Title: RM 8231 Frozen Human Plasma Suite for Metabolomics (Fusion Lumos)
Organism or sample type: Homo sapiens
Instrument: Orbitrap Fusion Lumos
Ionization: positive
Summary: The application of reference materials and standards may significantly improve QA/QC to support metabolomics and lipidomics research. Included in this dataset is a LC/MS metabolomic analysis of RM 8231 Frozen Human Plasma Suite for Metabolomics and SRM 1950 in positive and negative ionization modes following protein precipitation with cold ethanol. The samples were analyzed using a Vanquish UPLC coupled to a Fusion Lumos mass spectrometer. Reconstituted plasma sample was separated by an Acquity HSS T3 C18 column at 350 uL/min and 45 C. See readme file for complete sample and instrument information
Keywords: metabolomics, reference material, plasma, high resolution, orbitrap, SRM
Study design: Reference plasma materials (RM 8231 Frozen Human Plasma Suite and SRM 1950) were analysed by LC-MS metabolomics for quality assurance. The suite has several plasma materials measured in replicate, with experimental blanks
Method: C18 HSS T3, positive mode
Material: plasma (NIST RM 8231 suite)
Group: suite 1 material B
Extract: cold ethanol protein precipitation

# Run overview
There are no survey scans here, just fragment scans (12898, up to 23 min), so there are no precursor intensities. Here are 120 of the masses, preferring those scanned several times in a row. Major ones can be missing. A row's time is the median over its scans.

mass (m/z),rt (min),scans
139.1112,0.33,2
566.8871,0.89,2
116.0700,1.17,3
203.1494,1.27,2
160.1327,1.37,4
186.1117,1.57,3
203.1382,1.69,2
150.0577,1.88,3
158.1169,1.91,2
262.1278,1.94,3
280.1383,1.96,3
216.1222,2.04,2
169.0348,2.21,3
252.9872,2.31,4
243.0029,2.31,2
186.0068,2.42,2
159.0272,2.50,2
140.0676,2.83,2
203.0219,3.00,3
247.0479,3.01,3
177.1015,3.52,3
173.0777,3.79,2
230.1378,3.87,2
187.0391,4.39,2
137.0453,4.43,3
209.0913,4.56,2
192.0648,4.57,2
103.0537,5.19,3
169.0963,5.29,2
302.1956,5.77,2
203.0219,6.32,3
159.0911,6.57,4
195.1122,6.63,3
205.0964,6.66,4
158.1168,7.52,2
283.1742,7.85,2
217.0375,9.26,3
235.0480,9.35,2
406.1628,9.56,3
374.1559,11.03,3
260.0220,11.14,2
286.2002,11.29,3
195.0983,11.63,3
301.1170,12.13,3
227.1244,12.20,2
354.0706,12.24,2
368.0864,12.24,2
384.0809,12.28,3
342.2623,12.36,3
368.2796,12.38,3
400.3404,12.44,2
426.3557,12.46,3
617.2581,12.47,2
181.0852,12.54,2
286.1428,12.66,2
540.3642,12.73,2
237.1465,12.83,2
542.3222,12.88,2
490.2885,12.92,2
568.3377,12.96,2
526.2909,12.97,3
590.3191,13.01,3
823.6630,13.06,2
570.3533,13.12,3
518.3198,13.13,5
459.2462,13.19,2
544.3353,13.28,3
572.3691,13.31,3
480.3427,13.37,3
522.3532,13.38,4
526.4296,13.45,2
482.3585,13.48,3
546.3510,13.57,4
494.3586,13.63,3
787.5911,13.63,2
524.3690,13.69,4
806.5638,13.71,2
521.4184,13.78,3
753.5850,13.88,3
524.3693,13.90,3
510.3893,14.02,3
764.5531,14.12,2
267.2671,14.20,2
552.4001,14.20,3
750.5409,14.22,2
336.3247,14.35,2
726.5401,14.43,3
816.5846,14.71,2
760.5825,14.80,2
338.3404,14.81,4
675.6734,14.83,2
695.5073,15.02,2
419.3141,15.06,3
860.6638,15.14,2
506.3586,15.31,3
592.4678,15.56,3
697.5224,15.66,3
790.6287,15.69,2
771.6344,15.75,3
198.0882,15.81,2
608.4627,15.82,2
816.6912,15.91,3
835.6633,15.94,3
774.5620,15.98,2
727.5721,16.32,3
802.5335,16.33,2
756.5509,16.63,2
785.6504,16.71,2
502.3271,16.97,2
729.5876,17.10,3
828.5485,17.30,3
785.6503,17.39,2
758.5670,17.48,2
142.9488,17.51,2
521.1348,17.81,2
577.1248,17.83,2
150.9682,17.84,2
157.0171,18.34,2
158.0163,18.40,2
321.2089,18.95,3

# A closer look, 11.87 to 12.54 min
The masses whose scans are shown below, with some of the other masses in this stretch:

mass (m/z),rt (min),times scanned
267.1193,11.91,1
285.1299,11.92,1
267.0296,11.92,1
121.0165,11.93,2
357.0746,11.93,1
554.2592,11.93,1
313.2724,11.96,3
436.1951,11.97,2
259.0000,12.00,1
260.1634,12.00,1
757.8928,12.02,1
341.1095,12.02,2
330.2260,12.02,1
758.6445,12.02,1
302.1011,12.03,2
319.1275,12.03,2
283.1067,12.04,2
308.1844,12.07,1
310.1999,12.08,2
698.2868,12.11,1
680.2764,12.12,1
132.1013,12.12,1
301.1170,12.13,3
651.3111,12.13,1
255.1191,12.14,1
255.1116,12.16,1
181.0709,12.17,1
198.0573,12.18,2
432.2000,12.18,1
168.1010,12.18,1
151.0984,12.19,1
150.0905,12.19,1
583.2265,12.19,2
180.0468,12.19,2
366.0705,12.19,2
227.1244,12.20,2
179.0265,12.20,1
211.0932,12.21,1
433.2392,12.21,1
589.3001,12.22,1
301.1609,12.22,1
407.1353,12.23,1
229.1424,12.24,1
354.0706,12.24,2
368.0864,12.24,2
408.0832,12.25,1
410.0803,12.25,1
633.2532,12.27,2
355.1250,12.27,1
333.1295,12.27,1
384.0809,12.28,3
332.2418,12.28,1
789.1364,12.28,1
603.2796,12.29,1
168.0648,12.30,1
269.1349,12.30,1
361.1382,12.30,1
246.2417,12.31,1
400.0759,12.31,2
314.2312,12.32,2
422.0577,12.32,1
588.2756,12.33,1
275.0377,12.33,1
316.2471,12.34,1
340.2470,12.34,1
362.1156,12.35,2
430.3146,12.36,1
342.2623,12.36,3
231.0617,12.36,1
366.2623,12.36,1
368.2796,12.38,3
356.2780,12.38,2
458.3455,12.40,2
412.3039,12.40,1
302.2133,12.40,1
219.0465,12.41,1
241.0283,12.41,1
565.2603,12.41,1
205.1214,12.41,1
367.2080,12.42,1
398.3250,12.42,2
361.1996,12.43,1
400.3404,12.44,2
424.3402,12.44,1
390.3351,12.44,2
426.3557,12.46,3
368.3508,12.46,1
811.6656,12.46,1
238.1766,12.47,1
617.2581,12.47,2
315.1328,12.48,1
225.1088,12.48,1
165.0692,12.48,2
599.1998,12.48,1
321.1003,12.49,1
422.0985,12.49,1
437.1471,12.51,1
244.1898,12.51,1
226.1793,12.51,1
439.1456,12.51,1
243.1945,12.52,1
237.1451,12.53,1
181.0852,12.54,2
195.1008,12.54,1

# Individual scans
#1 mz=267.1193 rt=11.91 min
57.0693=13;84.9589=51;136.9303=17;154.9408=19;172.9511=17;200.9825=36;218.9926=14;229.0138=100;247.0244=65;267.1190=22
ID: The ion is C12H20NaO5+. This ion alone may not settle the call. Much of the strong signal is not assigned to this ion.

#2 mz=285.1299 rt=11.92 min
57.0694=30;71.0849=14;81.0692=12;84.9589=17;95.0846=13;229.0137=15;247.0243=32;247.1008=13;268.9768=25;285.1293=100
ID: Low-mass fragments fit 95.0846 C7H11+, 81.0692 C6H9+, 71.0849 C5H11+, 57.0694 C4H9+.

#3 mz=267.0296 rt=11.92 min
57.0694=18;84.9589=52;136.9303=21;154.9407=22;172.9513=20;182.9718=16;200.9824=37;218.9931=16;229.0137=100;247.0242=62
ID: Reads as metal adduct ion.

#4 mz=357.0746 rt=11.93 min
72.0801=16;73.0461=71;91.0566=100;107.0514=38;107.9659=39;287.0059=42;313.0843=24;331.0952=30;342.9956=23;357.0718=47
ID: Mass differences fit CO2 to 313.0843. Low-mass fragments fit 72.0801 C4H10N+.

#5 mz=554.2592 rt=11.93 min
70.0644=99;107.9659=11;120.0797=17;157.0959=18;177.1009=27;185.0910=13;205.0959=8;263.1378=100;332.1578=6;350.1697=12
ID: [M+H]+ of C28H35N5O7; probably NCC(=O)NC(Cc1ccccc1)C(=O)NC(CO)C(=O)N1CCCC1C(=O)NC(Cc1ccccc1)C(=O)O or a near isomer.
Assigned peaks:
  m/z 70.0644 C4H8N+
  m/z 120.0797 C8H10N+
  m/z 157.0959 C7H13N2O2+
  m/z 177.1009 C10H13N2O+
  m/z 185.0910 C8H13N2O3+
  m/z 205.0959 C11H13N2O2+
  m/z 263.1378 C14H19N2O3+
  m/z 332.1578 C17H22N3O4+

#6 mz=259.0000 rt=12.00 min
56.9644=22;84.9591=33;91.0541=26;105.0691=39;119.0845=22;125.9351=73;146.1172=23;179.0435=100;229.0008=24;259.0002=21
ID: Mass differences fit SO3 to 179.0435. Low-mass fragments fit 91.0541 C7H7+.

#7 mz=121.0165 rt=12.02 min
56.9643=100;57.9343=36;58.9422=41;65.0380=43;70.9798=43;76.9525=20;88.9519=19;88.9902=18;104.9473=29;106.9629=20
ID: Reads as inorganic or metal-containing ion.

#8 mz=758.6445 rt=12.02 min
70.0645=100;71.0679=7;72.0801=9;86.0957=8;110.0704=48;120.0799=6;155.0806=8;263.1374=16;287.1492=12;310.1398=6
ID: Low-mass fragments fit 155.0806 C7H11N2O2+, 120.0799 C8H10N+, 110.0704 C5H8N3+, 86.0957 C5H12N+, 72.0801 C4H10N+, 70.0645 C4H8N+.

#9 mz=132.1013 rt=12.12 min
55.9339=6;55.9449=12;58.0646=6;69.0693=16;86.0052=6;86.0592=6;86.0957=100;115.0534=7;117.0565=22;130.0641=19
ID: Tentatively Isoleucine, CCC(C)C(N)C(=O)O or a related isomer (C6H13NO2, [M+H]+). Class: Carboxylic acids and derivatives.
Assigned peaks:
  m/z 58.0646 C3H8N+ loss of C3H6O2
  m/z 69.0693 C5H9+ loss of CH5NO2
  m/z 86.0592 C4H8NO+ loss of C2H6O
  m/z 86.0957 C5H12N+ loss of CH2O2

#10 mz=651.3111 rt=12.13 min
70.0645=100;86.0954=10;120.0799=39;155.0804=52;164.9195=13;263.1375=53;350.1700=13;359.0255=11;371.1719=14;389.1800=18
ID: [M+H]+ of C33H42N6O8; probably O=C(CNC(=O)C1CCCN1)NC(Cc1ccccc1)C(=O)NC(CO)C(=O)N1CCCC1C(=O)NC(Cc1ccccc1)C(=O)O or a near isomer.
Assigned peaks:
  m/z 70.0645 C4H8N+
  m/z 86.0954 C5H12N+
  m/z 120.0799 C8H10N+
  m/z 155.0804 C7H11N2O2+
  m/z 263.1375 C14H19N2O3+
  m/z 371.1719 C24H23N2O2+
  m/z 389.1800 C19H25N4O5+

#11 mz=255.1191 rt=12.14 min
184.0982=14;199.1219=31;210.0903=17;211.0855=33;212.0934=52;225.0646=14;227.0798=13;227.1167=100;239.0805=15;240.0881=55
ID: Probably not a sample metabolite as such: calcium adduct ion, CaC11H23N2S+.

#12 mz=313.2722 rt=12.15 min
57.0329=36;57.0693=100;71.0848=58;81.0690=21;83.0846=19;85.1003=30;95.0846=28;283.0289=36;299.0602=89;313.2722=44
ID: A weak lead: MG 16:0, C19H38O4, [M+H-H2O]+.
Assigned peaks:
  m/z 57.0329 C3H5O+
  m/z 57.0693 C4H9+
  m/z 71.0848 C5H11+
  m/z 81.0690 C6H9+
  m/z 83.0846 C6H11+
  m/z 85.1003 C6H13+
  m/z 95.0846 C7H11+
  m/z 313.2722 C19H37O3+ precursor

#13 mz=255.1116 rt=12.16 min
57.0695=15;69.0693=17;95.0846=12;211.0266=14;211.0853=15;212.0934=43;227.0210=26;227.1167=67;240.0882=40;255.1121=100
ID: C15H15N2O2+; most likely C15H14N2O2 as [M+H]+. No structure assigned.
Assigned peaks:
  m/z 57.0695 C4H9+
  m/z 69.0693 C5H9+
  m/z 95.0846 C7H11+
  m/z 211.0853 C13H11N2O+ loss of C2H4O
  m/z 212.0934 C13H12N2O+•
  m/z 227.1167 C14H15N2O+ loss of CO
  m/z 240.0882 C14H12N2O2+•
  m/z 255.1121 C15H15N2O2+ precursor

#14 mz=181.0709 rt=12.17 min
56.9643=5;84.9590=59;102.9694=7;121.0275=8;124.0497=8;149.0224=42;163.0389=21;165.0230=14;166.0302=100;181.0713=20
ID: Ion formula probably C7H9N4O2+. This scan alone may not settle the call.

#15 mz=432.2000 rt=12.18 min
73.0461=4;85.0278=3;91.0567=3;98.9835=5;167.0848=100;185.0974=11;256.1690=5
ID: [M]+ of C23H30NO7; probably Diphenhydramine N-glucuronide, C[N+](C)(CCOC(c1ccccc1)c1ccccc1)C1OC(C(=O)O)C(O)C(O)C1O or a near isomer.
Assigned peaks:
  m/z 167.0848 C13H11+

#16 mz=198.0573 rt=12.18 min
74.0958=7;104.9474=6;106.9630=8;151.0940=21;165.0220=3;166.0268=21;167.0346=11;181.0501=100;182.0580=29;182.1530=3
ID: The ion is C9H12NO2S+. This scan alone may not settle the call. Much of the strong signal is not assigned to this ion.

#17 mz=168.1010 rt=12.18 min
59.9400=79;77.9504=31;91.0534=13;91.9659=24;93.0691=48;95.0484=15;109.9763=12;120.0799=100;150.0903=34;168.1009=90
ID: Likely (4-methoxy-3,5-dimethyl-2-pyridinyl)methanol, COc1c(C)cnc(CO)c1C (C9H13NO2, [M+H]+). Class: Pyridines and derivatives.
Assigned peaks:
  m/z 91.0534 C7H7+ loss of C2H7NO2
  m/z 93.0691 C7H9+ loss of C2H5NO2
  m/z 95.0484 C6H7O+ loss of C3H7NO
  m/z 120.0799 C8H10N+ loss of CH4O2
  m/z 150.0903 C9H12NO+ loss of H2O
  m/z 168.1009 C9H14NO2+ precursor
Chance of each structure for C9H13NO2 [M+H]+:
  73% (4-methoxy-3,5-dimethyl-2-pyridinyl)methanol, COc1c(C)cnc(CO)c1C
  27% other

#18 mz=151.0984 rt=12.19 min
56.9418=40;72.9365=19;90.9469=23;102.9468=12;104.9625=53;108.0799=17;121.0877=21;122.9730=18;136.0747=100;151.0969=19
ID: Mass differences fit CH2O to 121.0877. Low-mass fragments fit 136.0747 C8H10NO+, 108.0799 C7H10N+.

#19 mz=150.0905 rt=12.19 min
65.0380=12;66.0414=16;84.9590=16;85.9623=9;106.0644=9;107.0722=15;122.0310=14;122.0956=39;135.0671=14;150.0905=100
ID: Appears at about the same time as scan 17, and the two masses fit one molecule, C9H13NO2, as [M+H]+ there and [M+H-H2O]+ here. That would make the ion C9H12NO+.
Assigned peaks:
  m/z 65.0380 C5H5+ loss of C4H7NO
  m/z 106.0644 C7H8N+ loss of C2H4O
  m/z 107.0722 C7H9N+•
  m/z 122.0956 C8H12N+ loss of CO
  m/z 135.0671 C8H9NO+•
  m/z 150.0905 C9H12NO+ precursor

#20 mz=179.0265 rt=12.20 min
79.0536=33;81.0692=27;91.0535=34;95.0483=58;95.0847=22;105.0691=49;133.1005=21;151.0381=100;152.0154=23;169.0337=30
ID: Mass differences fit HCN to 152.0154. Low-mass fragments fit 91.0535 C7H7+, 79.0536 C6H7+.

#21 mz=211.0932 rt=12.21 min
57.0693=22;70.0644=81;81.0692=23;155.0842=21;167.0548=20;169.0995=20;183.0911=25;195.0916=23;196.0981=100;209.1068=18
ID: Low-mass fragments fit 167.0548 C6H7N4O2+, 81.0692 C6H9+, 70.0644 C4H8N+, 57.0693 C4H9+.

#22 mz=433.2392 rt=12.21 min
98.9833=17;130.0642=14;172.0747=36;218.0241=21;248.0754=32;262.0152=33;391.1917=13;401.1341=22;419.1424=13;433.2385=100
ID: Mass differences fit C3H6 to 391.1917. Low-mass fragments fit 130.0642 C9H8N+.

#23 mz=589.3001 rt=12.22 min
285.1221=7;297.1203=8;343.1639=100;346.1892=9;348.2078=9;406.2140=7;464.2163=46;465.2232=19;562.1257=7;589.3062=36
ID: Ion formula probably C33H41N4O6+.

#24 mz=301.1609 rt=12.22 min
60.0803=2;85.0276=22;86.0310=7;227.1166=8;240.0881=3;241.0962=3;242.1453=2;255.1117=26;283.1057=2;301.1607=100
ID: Low-mass fragments fit 85.0276 C4H5O2+, 60.0803 C3H10N+.

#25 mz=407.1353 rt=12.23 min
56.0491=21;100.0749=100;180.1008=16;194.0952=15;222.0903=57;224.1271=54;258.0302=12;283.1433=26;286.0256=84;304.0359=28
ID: Low-mass fragments fit 100.0749 C5H10NO+, 56.0491 C3H6N+.

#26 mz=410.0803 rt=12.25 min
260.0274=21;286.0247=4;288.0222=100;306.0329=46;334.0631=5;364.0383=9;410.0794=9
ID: Ion formula probably C19H19ClNO7+. What was isolated is the M+2 isotope of that ion.

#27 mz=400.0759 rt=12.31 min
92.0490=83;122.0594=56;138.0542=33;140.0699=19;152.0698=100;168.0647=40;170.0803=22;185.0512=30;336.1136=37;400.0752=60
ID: Likely COc1ccnc(CS(=O)(=O)c2nc3ccc(OC(F)F)cc3[nH]2)c1OC (C16H15F2N3O5S, [M+H]+). Class: Benzimidazoles.
Assigned peaks:
  m/z 185.0512 C8H7F2N2O+ (piece *c1nc2ccc(OC(F)F)cc2[nH]1)
  m/z 336.1136 C16H16F2N3O3+ loss of O2S
  m/z 400.0752 C16H16F2N3O5S+ precursor
Chance of each structure for C16H15F2N3O5S [M+H]+:
  81% COc1ccnc(CS(=O)(=O)c2nc3ccc(OC(F)F)cc3[nH]2)c1OC
  19% other

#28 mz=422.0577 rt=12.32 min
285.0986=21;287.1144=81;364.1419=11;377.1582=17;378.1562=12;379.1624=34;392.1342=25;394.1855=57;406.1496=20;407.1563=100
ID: Comes out with scan 27, and together they fit one molecule, C16H15F2N3O5S, as [M+H]+ there and [M+Na]+ here. So this ion is probably C16H15F2N3NaO5S+.

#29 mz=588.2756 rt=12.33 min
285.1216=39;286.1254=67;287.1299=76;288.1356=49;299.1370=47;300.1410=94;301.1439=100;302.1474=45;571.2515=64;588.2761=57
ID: Unknown.

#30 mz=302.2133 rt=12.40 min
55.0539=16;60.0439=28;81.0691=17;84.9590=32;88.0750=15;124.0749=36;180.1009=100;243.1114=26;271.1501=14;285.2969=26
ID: Low-mass fragments fit 88.0750 C4H10NO+, 81.0691 C6H9+, 60.0439 C2H6NO+, 55.0539 C4H7+.

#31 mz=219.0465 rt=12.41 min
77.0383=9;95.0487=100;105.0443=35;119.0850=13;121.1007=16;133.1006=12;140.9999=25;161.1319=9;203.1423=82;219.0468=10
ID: [M+H]+ of C12H10O2S; probably Diphenylsulfone, O=S(=O)(c1ccccc1)c1ccccc1 or a near isomer.

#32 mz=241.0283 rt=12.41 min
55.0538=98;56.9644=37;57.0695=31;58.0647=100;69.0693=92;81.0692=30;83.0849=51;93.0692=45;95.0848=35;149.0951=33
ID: Comes out with scan 31, and together they fit one molecule, C12H10O2S, as [M+H]+ there and [M+Na]+ here. So this ion is probably C12H10NaO2S+.

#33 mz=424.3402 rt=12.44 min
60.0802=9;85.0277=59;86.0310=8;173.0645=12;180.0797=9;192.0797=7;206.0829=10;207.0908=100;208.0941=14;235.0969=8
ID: The ion is C25H46NO4+.

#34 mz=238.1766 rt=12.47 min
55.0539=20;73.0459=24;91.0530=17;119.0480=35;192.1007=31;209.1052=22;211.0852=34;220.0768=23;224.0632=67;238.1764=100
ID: The ion is C12H25NNaO2+. This ion alone may not settle the call.

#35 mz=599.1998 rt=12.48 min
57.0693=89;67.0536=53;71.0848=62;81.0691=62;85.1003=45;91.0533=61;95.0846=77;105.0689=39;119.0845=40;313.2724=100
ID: Low-mass fragments fit 119.0845 C9H11+, 105.0689 C8H9+, 95.0846 C7H11+, 91.0533 C7H7+, 85.1003 C6H13+, 81.0691 C6H9+, 71.0848 C5H11+, 67.0536 C5H7+, 57.0693 C4H9+. Ranked ion formulas (unconfirmed): C20H39O20+ 0.40; C24H41O13P2+ 0.27.

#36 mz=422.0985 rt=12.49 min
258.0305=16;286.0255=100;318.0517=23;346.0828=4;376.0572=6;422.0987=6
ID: Best structure, with high confidence: O-Des[2-aminoethyl]-O-carboxymethyl dehydroamlodipine, CCOC(=O)c1c(COCC(=O)O)nc(C)c(C(=O)OC)c1-c1ccccc1Cl (C20H20ClNO7, [M+H]+).

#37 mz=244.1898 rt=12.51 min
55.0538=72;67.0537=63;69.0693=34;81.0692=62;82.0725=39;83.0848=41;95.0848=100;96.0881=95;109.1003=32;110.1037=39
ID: C13H26NO3+; most likely C13H25NO3 as [M+H]+. No structure assigned.
Assigned peaks:
  m/z 55.0538 C4H7+
  m/z 67.0537 C5H7+
  m/z 69.0693 C5H9+
  m/z 81.0692 C6H9+
  m/z 83.0848 C6H11+
  m/z 95.0848 C7H11+
  m/z 109.1003 C8H13+

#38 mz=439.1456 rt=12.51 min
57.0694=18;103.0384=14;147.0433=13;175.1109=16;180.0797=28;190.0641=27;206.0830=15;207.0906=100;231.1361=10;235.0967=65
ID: Low-mass fragments fit 103.0384 C4H7O3+, 57.0694 C4H9+.

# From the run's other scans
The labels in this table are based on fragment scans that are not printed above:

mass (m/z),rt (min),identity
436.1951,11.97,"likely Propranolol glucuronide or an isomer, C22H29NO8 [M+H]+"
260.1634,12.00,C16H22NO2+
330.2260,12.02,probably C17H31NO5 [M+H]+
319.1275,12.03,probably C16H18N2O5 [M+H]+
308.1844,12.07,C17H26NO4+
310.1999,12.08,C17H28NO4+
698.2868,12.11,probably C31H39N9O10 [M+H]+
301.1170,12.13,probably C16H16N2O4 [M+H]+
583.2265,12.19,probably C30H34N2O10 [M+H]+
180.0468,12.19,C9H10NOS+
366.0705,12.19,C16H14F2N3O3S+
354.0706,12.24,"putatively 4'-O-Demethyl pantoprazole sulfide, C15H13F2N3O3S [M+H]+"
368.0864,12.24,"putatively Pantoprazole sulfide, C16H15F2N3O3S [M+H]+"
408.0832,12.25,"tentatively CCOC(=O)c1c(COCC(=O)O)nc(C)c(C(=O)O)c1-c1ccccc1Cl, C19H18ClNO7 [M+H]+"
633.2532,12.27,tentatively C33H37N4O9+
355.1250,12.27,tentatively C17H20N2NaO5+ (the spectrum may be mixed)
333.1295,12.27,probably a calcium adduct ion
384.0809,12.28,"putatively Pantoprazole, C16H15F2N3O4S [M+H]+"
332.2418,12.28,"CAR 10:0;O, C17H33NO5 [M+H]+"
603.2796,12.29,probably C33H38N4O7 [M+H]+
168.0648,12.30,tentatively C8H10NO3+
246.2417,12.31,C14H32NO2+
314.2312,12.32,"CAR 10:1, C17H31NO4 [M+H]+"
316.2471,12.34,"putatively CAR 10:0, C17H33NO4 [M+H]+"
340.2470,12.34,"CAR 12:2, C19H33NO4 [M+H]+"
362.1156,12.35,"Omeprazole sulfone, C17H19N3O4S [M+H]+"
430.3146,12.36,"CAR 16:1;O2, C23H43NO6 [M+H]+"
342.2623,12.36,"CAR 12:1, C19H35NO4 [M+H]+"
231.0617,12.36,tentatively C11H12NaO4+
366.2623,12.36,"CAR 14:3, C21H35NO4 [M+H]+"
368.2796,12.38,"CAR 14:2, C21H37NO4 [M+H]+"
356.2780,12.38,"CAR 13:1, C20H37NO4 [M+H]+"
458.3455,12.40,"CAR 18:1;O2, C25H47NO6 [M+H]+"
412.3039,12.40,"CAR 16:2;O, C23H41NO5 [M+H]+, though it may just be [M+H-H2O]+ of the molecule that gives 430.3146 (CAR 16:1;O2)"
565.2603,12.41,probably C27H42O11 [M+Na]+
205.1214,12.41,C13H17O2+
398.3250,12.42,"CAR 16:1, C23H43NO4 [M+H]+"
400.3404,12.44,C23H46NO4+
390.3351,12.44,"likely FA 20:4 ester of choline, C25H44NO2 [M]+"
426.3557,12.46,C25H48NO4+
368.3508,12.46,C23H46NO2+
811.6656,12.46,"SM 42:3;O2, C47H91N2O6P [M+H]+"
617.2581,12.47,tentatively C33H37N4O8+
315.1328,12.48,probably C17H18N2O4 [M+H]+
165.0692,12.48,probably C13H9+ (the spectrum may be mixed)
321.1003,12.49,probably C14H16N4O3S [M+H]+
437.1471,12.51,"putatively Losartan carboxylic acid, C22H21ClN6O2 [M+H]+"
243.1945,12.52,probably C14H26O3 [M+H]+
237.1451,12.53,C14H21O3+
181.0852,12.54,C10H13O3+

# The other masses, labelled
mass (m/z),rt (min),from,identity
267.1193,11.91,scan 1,probably C12H20NaO5+ (the spectrum may be mixed)
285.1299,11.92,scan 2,no label
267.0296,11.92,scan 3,probably a metal adduct ion
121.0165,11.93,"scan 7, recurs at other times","probably an inorganic or metal-containing ion (perhaps background, or a peak's tail)"
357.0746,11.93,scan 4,no label
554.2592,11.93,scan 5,"likely NCC(=O)NC(Cc1ccccc1)C(=O)NC(CO)C(=O)N1CCCC1C(=O)NC(Cc1ccccc1)C(=O)O or an isomer, C28H35N5O7 [M+H]+"
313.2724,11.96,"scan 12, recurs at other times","tentatively MG 16:0, C19H38O4 [M+H-H2O]+ (perhaps background, or a peak's tail)"
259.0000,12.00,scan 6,no label
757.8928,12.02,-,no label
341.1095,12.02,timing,probably [M+Na]+ of the molecule that gives 319.1275 (C16H18N2O5)
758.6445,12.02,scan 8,no label
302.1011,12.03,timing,probably [M+H-NH3]+ of the molecule that gives 319.1275 (C16H18N2O5)
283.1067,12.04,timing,probably [M+H-2H2O]+ of the molecule that gives 319.1275 (C16H18N2O5)
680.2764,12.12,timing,probably [M+H-H2O]+ of the molecule that gives 698.2868 (C31H39N9O10)
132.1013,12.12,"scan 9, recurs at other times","tentatively Isoleucine or an isomer, C6H13NO2 [M+H]+ (perhaps background, or a peak's tail)"
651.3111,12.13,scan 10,"likely O=C(CNC(=O)C1CCCN1)NC(Cc1ccccc1)C(=O)NC(CO)C(=O)N1CCCC1C(=O)NC(Cc1ccccc1)C(=O)O or an isomer, C33H42N6O8 [M+H]+"
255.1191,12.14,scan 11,probably a calcium adduct ion
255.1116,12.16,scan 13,probably C15H14N2O2 [M+H]+
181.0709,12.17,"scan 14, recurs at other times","tentatively C7H9N4O2+ (perhaps background, or a peak's tail)"
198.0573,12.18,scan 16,probably C9H12NO2S+ (the spectrum may be mixed)
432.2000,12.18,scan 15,"likely Diphenhydramine N-glucuronide or an isomer, C23H30NO7 [M]+"
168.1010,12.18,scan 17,"likely (4-methoxy-3,5-dimethyl-2-pyridinyl)methanol, C9H13NO2 [M+H]+"
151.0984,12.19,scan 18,no label
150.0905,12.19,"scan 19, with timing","probably [M+H-H2O]+ of the molecule that gives 168.1010 (likely (4-methoxy-3,5-dimethyl-2-pyridinyl)methanol)"
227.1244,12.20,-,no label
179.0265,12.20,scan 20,no label
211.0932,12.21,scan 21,no label
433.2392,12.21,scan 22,no label
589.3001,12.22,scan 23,tentatively C33H41N4O6+
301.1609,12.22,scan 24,no label
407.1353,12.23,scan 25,no label
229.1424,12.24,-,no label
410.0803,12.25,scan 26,perhaps an isotope peak of C19H19ClNO7+
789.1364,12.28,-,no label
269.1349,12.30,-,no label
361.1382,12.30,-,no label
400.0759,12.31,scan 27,"likely COc1ccnc(CS(=O)(=O)c2nc3ccc(OC(F)F)cc3[nH]2)c1OC, C16H15F2N3O5S [M+H]+"
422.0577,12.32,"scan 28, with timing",probably [M+Na]+ of the molecule that gives 400.0759 (C16H15F2N3O5S)
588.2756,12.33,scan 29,no label
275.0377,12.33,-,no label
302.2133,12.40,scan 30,no label
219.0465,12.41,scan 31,"likely Diphenylsulfone or an isomer, C12H10O2S [M+H]+, usually a lab contaminant"
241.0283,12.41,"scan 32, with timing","probably [M+Na]+ of the molecule that gives 219.0465 (likely Diphenylsulfone or an isomer), usually a lab contaminant"
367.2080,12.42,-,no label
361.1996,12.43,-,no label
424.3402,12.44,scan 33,probably C25H46NO4+
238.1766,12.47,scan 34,probably C12H25NNaO2+
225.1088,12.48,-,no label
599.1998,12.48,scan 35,no label
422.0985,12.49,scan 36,"likely O-Des[2-aminoethyl]-O-carboxymethyl dehydroamlodipine, C20H20ClNO7 [M+H]+"
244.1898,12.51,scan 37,probably C13H25NO3 [M+H]+
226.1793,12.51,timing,probably [M+H-H2O]+ of the molecule that gives 244.1898 (C13H25NO3)
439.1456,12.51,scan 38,no label
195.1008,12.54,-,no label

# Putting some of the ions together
- At 12.03 min, 4 masses probably come from one molecule, C16H18N2O5: 319.1275 [M+H]+, 341.1095 [M+Na]+, 283.1067 [M+H-2H2O]+ and 302.1011 [M+H-NH3]+.
- At 12.11 min, 2 masses probably come from one molecule, C31H39N9O10: 698.2868 [M+H]+ and 680.2764 [M+H-H2O]+.
- At 12.18 min, 2 masses probably come from one molecule, likely (4-methoxy-3,5-dimethyl-2-pyridinyl)methanol (C9H13NO2): 168.1010 [M+H]+ and 150.0905 [M+H-H2O]+.
- At 12.31 min, 2 masses probably come from one molecule, likely COc1ccnc(CS(=O)(=O)c2nc3ccc(OC(F)F)cc3[nH]2)c1OC (C16H15F2N3O5S): 400.0759 [M+H]+ and 422.0577 [M+Na]+.
- At 12.41 min, 2 masses probably come from one molecule, likely Diphenylsulfone or an isomer (C12H10O2S), usually a lab contaminant: 219.0465 [M+H]+ and 241.0283 [M+Na]+.
- At 12.51 min, 2 masses probably come from one molecule, C13H25NO3: 244.1898 [M+H]+ and 226.1793 [M+H-H2O]+.